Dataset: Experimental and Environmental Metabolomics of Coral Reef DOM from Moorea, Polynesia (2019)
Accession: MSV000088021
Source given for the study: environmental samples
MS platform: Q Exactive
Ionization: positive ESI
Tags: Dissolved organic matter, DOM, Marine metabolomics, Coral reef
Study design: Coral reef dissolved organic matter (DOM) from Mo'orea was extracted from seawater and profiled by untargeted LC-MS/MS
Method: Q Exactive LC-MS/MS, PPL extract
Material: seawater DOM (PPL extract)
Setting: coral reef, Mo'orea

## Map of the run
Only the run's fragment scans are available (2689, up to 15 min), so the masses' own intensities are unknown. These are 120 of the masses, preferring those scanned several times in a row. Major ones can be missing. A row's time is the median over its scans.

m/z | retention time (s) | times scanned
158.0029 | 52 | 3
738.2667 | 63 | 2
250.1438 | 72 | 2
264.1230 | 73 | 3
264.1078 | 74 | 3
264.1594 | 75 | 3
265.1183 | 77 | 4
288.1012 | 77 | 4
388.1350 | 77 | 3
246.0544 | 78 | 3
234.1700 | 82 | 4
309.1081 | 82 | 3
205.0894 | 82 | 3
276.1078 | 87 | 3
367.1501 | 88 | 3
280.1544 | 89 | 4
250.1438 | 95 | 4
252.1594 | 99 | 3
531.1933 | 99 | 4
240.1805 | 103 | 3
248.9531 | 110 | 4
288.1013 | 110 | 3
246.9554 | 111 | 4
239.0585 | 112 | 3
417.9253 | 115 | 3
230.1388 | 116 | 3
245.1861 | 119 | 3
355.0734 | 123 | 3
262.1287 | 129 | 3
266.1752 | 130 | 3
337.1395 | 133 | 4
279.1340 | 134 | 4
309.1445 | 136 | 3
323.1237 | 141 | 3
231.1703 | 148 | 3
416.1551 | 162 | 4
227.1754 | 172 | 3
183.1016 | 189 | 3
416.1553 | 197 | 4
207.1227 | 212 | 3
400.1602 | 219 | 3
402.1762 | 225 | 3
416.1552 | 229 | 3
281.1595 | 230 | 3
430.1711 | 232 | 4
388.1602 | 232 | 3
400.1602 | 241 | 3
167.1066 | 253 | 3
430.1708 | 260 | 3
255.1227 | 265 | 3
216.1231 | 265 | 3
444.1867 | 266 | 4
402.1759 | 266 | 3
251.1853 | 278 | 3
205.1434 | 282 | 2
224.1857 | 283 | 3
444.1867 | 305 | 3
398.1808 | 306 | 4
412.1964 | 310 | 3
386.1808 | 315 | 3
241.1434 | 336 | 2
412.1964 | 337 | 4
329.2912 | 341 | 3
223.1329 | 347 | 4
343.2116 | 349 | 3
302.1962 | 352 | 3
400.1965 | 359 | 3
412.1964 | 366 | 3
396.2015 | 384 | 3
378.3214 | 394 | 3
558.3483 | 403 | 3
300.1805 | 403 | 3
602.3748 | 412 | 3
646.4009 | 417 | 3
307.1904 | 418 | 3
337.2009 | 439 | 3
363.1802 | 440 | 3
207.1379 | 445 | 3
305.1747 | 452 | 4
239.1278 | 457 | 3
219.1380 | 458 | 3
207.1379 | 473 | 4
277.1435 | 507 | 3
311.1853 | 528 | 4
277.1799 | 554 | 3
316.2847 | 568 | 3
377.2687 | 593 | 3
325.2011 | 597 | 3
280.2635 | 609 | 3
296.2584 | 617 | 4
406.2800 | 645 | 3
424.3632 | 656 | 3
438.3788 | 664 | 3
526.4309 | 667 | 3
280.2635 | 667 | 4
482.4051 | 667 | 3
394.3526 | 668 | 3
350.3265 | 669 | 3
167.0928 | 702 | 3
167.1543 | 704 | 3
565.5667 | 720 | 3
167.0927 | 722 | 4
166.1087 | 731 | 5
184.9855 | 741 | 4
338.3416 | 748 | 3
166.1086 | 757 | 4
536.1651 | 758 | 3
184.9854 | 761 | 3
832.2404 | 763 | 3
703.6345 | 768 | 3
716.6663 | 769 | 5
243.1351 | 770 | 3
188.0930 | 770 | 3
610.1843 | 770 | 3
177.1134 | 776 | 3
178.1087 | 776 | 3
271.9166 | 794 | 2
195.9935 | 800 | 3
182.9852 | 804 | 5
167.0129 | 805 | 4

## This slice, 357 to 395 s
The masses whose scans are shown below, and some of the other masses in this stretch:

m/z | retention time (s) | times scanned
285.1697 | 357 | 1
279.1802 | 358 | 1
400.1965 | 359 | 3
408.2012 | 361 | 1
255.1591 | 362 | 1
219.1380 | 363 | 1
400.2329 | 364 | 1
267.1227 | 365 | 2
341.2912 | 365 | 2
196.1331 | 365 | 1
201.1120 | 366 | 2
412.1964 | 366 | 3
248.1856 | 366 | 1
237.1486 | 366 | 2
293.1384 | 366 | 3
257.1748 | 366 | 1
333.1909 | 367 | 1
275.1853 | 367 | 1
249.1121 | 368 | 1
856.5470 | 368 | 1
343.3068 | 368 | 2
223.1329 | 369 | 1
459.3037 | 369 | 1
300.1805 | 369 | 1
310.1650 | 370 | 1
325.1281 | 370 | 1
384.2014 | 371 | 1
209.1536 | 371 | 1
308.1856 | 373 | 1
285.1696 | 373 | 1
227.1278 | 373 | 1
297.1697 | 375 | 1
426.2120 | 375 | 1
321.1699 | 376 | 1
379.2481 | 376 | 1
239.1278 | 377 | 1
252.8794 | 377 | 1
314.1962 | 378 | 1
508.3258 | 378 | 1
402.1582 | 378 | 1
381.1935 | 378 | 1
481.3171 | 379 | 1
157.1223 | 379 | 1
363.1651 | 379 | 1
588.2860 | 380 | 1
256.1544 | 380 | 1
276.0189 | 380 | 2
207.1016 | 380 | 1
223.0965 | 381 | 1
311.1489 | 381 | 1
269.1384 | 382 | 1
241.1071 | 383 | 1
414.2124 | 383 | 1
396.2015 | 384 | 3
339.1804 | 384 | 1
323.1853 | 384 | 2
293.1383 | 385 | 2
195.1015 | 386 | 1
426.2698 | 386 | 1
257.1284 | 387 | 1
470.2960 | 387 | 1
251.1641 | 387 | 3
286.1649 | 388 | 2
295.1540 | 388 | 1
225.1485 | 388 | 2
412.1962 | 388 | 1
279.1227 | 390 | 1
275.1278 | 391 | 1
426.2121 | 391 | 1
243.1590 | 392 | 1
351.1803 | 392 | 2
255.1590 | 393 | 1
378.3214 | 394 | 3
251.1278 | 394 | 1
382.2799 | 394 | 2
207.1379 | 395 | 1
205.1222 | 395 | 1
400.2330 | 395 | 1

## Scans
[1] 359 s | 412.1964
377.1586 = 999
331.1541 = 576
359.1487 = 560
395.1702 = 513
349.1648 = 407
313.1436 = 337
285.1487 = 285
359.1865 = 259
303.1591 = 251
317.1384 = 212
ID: Ion C20H30NO8+, likely [M+NH4]+ of C20H26O8; structure open. (p = 0.97)

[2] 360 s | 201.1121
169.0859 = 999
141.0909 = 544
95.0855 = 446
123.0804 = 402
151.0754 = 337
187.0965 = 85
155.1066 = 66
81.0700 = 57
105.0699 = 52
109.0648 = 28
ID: Assigned product ions: 187.0965 C9H15O4+, 169.0859 C9H13O3+, 151.0754 C9H11O2+, 141.0909 C8H13O2+, 123.0804 C8H11O+, 95.0855 C7H11+. Composition C10H17O4+; not identified further. (p = 1.00)

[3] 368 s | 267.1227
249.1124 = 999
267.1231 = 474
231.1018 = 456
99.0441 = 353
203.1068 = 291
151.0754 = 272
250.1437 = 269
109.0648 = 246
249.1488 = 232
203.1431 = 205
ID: Composition C14H19O5+; not identified further. (p = 0.99)

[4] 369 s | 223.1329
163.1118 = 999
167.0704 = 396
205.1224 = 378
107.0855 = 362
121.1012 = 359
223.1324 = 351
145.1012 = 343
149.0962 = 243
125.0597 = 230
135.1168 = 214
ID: Fragment formulas: 205.1224 C13H17O2+, 167.0704 C9H11O3+, 163.1118 C11H15O+. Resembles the [M+H]+ spectrum of Eremofortin B (C=C(C)C1CC2(C)C(=CC1=O)C1OC1C(O)C2C, m/z 249.1485); the precursor differs by -C2H2. Ion C13H19O3+, neutral C13H18O3. The link is tentative.

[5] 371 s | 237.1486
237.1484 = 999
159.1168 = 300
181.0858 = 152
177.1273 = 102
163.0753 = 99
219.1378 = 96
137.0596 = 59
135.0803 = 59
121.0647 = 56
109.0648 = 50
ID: Fragment formulas: 181.0858 C10H13O3+, 177.1273 C12H17O+, 163.0753 C10H11O2+, 159.1168 C12H15+. Ion C14H21O3+, likely [M+H]+ of C14H20O3; structure open. (p = 0.90)

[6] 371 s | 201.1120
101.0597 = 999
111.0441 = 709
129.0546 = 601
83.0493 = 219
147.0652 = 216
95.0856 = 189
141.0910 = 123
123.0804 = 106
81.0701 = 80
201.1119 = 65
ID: Fragment formulas: 147.0652 C6H11O4+, 129.0546 C6H9O3+, 111.0441 C6H7O2+, 101.0597 C5H9O2+, 95.0856 C7H11+, 83.0493 C5H7O+. Composition C10H17O4+; not identified further. (p = 1.00)

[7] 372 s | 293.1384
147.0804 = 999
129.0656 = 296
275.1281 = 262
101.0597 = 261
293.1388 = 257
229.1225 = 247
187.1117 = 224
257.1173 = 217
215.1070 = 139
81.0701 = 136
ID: Peaks explained: 275.1281 C16H19O4+, 257.1173 C16H17O3+, 229.1225 C15H17O2+, 187.1117 C13H15O+, 147.0804 C10H11O+, 101.0597 C5H9O2+. Composition C16H21O5+; not identified further. (p = 0.99)

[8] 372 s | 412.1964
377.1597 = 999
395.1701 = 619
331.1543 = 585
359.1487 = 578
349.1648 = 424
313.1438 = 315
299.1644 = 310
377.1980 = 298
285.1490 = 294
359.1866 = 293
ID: Fragment formulas: 395.1701 C20H27O8+, 377.1597 C20H25O7+, 359.1487 C20H23O6+, 331.1543 C19H23O5+. Ion C20H30NO8+, likely [M+NH4]+ of C20H26O8; structure open. (p = 0.95)

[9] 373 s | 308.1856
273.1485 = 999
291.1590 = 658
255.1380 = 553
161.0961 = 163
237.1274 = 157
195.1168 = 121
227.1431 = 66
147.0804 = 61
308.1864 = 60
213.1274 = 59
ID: Peaks explained: 291.1590 C17H23O4+, 273.1485 C17H21O3+, 255.1380 C17H19O2+, 161.0961 C11H13O+. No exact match. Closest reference: Ambrosic acid, C=C(C(=O)O)C1CC2(C)C(=O)CCC23OC1CC3C ([M+NH4]+ 282.1700), shifted by +26.0157 (+C2H2). Ion C17H26NO4+, neutral C17H22O4. Treat the relationship as a lead only.

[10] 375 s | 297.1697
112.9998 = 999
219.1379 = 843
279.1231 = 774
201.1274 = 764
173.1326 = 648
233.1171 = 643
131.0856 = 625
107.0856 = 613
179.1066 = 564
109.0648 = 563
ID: Composition C16H25O5+; not identified further. A better scan would help confirm this. (p = 0.98)

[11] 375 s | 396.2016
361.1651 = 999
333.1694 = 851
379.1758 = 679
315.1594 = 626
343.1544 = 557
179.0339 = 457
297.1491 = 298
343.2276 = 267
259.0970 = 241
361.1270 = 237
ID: Fragments: 379.1758 C20H27O7+, 361.1651 C20H25O6+, 333.1694 C19H25O5+, 315.1594 C19H23O4+. Ion C20H30NO7+, likely [M+NH4]+ of C20H26O7; structure open. (p = 0.94)

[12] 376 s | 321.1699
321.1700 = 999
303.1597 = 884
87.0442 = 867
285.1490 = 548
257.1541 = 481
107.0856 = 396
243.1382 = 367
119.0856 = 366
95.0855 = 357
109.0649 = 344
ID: Peaks explained: 303.1597 C18H23O4+, 285.1490 C18H21O3+, 257.1541 C17H21O2+, 243.1382 C16H19O2+, 107.0856 C8H11+, 87.0442 C4H7O2+. Composition C18H25O5+; not identified further. (p = 0.98)

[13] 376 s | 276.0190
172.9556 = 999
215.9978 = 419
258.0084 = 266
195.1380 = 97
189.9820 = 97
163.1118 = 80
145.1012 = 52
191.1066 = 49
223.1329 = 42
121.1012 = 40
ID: Assigned product ions: 258.0084 C11H10Cl2NO2+, 215.9978 C9H8Cl2NO+, 189.9820 C7H6Cl2NO+, 172.9556 C7H3Cl2O+. Ion C11H12Cl2NO3+, likely [M+H]+ of C11H11Cl2NO3; structure open. (p = 1.00). Likely class: Benzene and substituted derivatives.
Structure candidates for C11H11Cl2NO3 [M+H]+, most likely first: 3-[(2,4-dichlorobenzoyl)amino]butanoic acid, CC(CC(=O)O)NC(=O)c1ccc(Cl)cc1Cl: 0.06; 3-[(2,6-dichlorobenzoyl)amino]butanoic acid, CC(CC(=O)O)NC(=O)c1c(Cl)cccc1Cl: 0.04; none of these: 0.90

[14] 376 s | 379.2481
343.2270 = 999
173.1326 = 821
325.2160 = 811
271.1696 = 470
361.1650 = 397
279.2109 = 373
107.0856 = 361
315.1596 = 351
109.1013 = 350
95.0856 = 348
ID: Losses from the precursor: 2 H2O to 343.2270, 3 H2O to 325.2160. Fragments: 343.2270 C22H31O3+, 325.2160 C22H29O2+, 279.2109 C21H27+, 173.1326 C13H17+, 109.1013 C8H13+, 107.0856 C8H11+. Ion C22H35O5+, likely [M+H]+ of C22H34O5; structure open. (p = 0.83)

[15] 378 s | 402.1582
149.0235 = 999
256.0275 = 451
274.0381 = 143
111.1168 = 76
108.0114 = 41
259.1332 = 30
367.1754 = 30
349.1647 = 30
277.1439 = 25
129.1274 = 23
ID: Fragments: 256.0275 C10H10NO5S+, 149.0235 C8H5O3+. Ion C18H28NO7S+, likely [M+H]+ of C18H27NO7S; structure open. (p = 0.97) Likely class: Benzene and substituted derivatives.

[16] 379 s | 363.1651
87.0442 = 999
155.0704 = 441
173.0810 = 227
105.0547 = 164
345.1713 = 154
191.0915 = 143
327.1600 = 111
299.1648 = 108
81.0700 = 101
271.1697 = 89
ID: Assigned ions: 191.0915 C8H15O5+, 173.0810 C8H13O4+, 155.0704 C8H11O3+, 105.0547 C4H9O3+, 87.0442 C4H7O2+, 81.0700 C6H9+. Ion C16H27O9+, likely [M+H]+ of C16H26O9; structure open. (p = 0.94). Likely class: Carboxylic acids and derivatives.
Structure candidates for C16H26O9 [M+H]+, most likely first: CC(O)CC(=O)OC(C)CC(=O)OC(C)CC(=O)OC(C)CC(=O)O: 0.50; none of these: 0.50

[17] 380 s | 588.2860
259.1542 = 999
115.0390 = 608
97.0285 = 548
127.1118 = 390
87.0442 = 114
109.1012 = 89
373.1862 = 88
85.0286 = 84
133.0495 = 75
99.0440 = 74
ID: Peaks explained: 259.1542 C13H23O5+, 115.0390 C5H7O3+. Ion C24H46NO15+, likely [M+NH4]+ of C24H42O15; structure open. (p = 0.99)

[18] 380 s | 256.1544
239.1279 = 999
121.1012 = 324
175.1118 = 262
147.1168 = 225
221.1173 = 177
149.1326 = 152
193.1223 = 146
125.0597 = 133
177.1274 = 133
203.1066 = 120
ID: Fragment formulas: 239.1279 C13H19O4+, 175.1118 C12H15O+. Ion C13H22NO4+, likely [M+NH4]+ of C13H18O4; structure open. (p = 0.93).
Structure candidates for C13H18O4 [M+NH4]+, most likely first: CC12CCC(O)(CC=CC3CC(=O)OC3C1)O2: 0.05; CC12CCC(=O)C(CCC(=O)O)C1CCC2=O: 0.05; none of these: 0.90

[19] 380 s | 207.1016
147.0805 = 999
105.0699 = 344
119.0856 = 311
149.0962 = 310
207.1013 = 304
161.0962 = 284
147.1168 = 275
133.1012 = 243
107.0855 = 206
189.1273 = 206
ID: Fragments: 161.0962 C11H13O+, 149.0962 C10H13O+, 147.0805 C10H11O+, 133.1012 C10H13+, 119.0856 C9H11+, 105.0699 C8H9+. Composition C12H15O3+; not identified further. (p = 1.00)

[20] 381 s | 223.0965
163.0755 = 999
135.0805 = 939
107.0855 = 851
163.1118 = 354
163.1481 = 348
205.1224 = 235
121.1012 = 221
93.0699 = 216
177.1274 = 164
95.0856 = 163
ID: Peaks explained: 163.0755 C10H11O2+, 135.0805 C9H11O+. Composition C12H15O4+; not identified further. (p = 1.00)

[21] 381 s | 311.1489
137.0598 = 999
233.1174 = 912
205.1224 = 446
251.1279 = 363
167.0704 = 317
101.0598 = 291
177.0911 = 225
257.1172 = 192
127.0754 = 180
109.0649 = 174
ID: Composition C16H23O6+; not identified further. (p = 1.00)

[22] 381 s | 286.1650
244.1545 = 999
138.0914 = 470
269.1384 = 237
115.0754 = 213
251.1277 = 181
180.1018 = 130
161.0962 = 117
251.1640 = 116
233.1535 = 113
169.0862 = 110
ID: Fragments: 269.1384 C14H21O5+, 251.1277 C14H19O4+, 244.1545 C12H22NO4+, 180.1018 C10H14NO2+, 138.0914 C8H12NO+, 115.0754 C6H11O2+. Composition C14H24NO5+; not identified further. (p = 0.97)

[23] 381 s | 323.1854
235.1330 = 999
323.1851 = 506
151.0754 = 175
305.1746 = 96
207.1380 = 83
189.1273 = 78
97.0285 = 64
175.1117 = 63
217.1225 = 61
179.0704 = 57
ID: Fragments: 305.1746 C18H25O4+, 235.1330 C14H19O3+, 151.0754 C9H11O2+. Composition C18H27O5+; not identified further. (p = 1.00)

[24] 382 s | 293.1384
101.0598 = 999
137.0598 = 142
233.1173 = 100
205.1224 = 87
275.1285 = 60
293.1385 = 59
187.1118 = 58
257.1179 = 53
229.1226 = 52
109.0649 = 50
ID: Peaks explained: 275.1285 C16H19O4+, 233.1173 C14H17O3+, 205.1224 C13H17O2+, 187.1118 C13H15O+, 137.0598 C8H9O2+, 101.0598 C5H9O2+. Composition C16H21O5+; not identified further. (p = 0.98)

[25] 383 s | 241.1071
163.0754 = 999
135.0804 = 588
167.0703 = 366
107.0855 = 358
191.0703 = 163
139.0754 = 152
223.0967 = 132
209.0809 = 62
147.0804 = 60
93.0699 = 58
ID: Peaks explained: 191.0703 C11H11O3+, 167.0703 C9H11O3+, 163.0754 C10H11O2+, 139.0754 C8H11O2+, 135.0804 C9H11O+, 107.0855 C8H11+. Ion C12H17O5+, likely [M+H]+ of C12H16O5; structure open. (p = 0.90)

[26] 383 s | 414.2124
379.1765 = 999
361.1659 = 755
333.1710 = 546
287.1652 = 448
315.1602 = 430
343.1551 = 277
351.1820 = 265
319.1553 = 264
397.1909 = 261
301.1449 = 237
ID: Losses from the precursor: H2O + NH3 to 379.1765. Fragment formulas: 315.1602 C19H23O4+, 287.1652 C18H23O3+. Ion C20H32NO8+, likely [M+NH4]+ of C20H28O8; structure open. (p = 0.94)

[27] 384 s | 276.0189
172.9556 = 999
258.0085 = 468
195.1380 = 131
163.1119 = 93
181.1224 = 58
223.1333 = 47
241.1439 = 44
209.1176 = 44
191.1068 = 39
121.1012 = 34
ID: Fragments: 258.0085 C11H10Cl2NO2+, 172.9556 C7H3Cl2O+. Ion C11H12Cl2NO3+, likely [M+H]+ of C11H11Cl2NO3; structure open. (p = 0.97). Likely class: Benzene and substituted derivatives.
Structure candidates for C11H11Cl2NO3 [M+H]+, most likely first: 3-[(2,4-dichlorobenzoyl)amino]butanoic acid, CC(CC(=O)O)NC(=O)c1ccc(Cl)cc1Cl: 0.06; 3-[(2,6-dichlorobenzoyl)amino]butanoic acid, CC(CC(=O)O)NC(=O)c1c(Cl)cccc1Cl: 0.04; none of these: 0.90

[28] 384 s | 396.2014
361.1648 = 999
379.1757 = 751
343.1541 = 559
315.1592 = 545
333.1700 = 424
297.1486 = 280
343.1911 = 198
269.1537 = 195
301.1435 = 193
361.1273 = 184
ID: Fragments: 379.1757 C20H27O7+, 361.1648 C20H25O6+, 343.1541 C20H23O5+. Ion C20H30NO7+, likely [M+NH4]+ of C20H26O7; structure open. (p = 0.95)

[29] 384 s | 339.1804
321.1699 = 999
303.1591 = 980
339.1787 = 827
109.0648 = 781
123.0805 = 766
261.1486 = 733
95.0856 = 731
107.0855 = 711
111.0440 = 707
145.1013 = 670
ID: Fragments: 321.1699 C18H25O5+, 303.1591 C18H23O4+, 123.0805 C8H11O+, 109.0648 C7H9O+. Composition C18H27O6+; not identified further. (p = 0.94)

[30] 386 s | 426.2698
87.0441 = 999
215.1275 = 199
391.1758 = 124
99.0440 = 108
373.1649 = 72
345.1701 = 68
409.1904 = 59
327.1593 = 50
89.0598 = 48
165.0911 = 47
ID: Ion C19H40NO9+, likely [M+NH4]+ of C19H36O9; structure open. A better scan would help confirm this. (p = 0.92)

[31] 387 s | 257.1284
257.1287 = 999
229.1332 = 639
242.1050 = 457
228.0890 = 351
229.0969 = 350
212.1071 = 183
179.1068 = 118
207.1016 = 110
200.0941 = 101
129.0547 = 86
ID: Peaks explained: 229.1332 C14H17N2O+, 229.0969 C13H13N2O2+, 212.1071 C14H14NO+, 179.1068 C11H15O2+. Composition C15H17N2O2+; not identified further. (p = 1.00)

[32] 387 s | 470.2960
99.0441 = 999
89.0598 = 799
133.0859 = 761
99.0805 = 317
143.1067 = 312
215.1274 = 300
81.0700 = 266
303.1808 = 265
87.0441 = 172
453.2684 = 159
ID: Fragment formulas: 133.0859 C6H13O3+, 99.0441 C5H7O2+, 89.0598 C4H9O2+. Ion C21H44NO10+, likely [M+NH4]+ of C21H40O10; structure open. (p = 0.91)

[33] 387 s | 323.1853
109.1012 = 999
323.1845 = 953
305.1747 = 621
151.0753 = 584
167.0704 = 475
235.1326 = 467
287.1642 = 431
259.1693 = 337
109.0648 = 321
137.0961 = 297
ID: Assigned product ions: 305.1747 C18H25O4+, 167.0704 C9H11O3+, 151.0753 C9H11O2+, 109.1012 C8H13+. Composition C18H27O5+; not identified further. (p = 1.00)

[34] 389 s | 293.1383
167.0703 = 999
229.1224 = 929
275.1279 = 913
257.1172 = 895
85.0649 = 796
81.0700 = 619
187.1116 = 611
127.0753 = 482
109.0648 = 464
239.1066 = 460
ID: Fragments: 229.1224 C15H17O2+, 167.0703 C9H11O3+. Composition C16H21O5+; not identified further. (p = 1.00)

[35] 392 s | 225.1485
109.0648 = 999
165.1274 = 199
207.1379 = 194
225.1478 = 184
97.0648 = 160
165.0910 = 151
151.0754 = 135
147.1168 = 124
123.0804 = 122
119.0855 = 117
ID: Fragments: 207.1379 C13H19O2+, 165.1274 C11H17O+, 165.0910 C10H13O2+, 151.0754 C9H11O2+, 109.0648 C7H9O+, 97.0648 C6H9O+. Composition C13H21O3+; not identified further. (p = 1.00)

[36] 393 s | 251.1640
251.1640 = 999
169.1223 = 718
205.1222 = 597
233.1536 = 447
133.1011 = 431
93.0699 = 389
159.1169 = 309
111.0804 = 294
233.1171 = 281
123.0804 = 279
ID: Fragments: 233.1536 C15H21O2+, 205.1222 C13H17O2+, 169.1223 C10H17O2+, 133.1011 C10H13+. Ion C15H23O3+, likely [M+H]+ of C15H22O3; structure open. (p = 0.83)

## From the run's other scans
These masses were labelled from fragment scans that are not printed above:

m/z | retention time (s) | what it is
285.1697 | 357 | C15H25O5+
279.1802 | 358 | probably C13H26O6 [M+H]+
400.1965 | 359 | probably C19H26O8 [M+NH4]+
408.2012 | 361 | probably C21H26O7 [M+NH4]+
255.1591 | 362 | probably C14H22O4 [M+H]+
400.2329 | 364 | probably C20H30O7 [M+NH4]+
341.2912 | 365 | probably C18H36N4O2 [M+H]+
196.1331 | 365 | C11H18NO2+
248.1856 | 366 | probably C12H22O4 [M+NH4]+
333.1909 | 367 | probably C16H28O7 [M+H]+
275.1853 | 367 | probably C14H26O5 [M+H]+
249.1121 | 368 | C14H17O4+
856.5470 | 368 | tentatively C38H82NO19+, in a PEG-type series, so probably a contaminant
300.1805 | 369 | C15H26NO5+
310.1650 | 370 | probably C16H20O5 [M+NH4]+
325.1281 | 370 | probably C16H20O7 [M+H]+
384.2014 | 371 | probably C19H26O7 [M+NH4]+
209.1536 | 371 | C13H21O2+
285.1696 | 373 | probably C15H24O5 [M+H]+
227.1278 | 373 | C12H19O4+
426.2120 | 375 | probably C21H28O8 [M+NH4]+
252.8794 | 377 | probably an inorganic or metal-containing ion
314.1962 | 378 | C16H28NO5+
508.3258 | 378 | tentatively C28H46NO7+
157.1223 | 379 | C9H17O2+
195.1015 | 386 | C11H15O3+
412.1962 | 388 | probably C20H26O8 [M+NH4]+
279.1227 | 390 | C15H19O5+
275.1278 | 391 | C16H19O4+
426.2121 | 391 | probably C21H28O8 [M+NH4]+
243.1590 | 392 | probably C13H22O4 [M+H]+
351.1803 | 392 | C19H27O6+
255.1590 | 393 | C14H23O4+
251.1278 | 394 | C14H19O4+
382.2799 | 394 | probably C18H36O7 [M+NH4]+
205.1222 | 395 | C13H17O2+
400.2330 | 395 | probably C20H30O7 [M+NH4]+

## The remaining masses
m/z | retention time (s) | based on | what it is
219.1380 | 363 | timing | probably [M+H-2H2O]+ of the molecule that gives 255.1591 (C14H22O4)
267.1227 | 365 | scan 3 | C14H19O5+
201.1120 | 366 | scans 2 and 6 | C10H17O4+
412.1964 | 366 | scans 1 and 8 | probably C20H26O8 [M+NH4]+
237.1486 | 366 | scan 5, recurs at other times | probably C14H20O3 [M+H]+ (perhaps background, or a peak's tail)
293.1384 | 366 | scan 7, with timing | probably [M+H]+ of the molecule that gives 310.1650 (C16H20O5)
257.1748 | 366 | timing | probably [M+H-H2O]+ of the molecule that gives 275.1853 (C14H26O5)
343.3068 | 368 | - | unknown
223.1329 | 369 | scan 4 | probably C13H18O3 [M+H]+
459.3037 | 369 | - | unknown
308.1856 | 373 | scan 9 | probably C17H22O4 [M+NH4]+
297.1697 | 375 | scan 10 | probably C16H25O5+
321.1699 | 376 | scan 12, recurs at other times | C18H25O5+ (perhaps background, or a peak's tail)
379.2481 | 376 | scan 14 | probably C22H34O5 [M+H]+
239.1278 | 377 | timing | probably [M+H]+ of the molecule that gives 256.1544 (C13H18O4)
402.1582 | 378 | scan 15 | probably C18H27NO7S [M+H]+
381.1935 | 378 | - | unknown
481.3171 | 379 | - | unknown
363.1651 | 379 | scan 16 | probably C16H26O9 [M+H]+
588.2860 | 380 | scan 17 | probably C24H42O15 [M+NH4]+
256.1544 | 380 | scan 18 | probably C13H18O4 [M+NH4]+
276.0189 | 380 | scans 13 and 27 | probably C11H11Cl2NO3 [M+H]+
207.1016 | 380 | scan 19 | C12H15O3+
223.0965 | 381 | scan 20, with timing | probably [M+H-H2O]+ of the molecule that gives 241.1071 (C12H16O5)
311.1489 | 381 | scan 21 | C16H23O6+
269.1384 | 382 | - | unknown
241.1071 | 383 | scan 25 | probably C12H16O5 [M+H]+
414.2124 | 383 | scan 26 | probably C20H28O8 [M+NH4]+
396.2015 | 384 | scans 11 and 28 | probably C20H26O7 [M+NH4]+
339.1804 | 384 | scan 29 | C18H27O6+
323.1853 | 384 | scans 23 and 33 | C18H27O5+
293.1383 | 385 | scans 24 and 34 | C16H21O5+
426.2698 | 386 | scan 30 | probably C19H36O9 [M+NH4]+, in a PEG-type series, so probably a contaminant
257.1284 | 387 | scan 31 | C15H17N2O2+
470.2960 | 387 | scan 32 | probably C21H40O10 [M+NH4]+, in a PEG-type series, so probably a contaminant
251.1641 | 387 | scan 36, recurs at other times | probably C15H22O3 [M+H]+ (perhaps background, or a peak's tail)
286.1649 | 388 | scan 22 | C14H24NO5+
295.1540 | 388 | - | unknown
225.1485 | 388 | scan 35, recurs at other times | C13H21O3+ (perhaps background, or a peak's tail)
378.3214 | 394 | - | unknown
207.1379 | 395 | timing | probably [M+H-2H2O]+ of the molecule that gives 243.1590 (C13H22O4)

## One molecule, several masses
- At 362 s, 2 masses probably come from one molecule, C14H22O4: 255.1591 [M+H]+ and 219.1380 [M+H-2H2O]+.
- At 367 s, 2 masses probably come from one molecule, C14H26O5: 275.1853 [M+H]+ and 257.1748 [M+H-H2O]+.
- At 370 s, 2 masses probably come from one molecule, C16H20O5: 310.1650 [M+NH4]+ and 293.1384 [M+H]+.
- At 380 s, 2 masses probably come from one molecule, C13H18O4: 256.1544 [M+NH4]+ and 239.1278 [M+H]+.
- At 383 s, 2 masses probably come from one molecule, C12H16O5: 241.1071 [M+H]+ and 223.0965 [M+H-H2O]+.
- At 392 s, 2 masses probably come from one molecule, C13H22O4: 243.1590 [M+H]+ and 207.1379 [M+H-2H2O]+.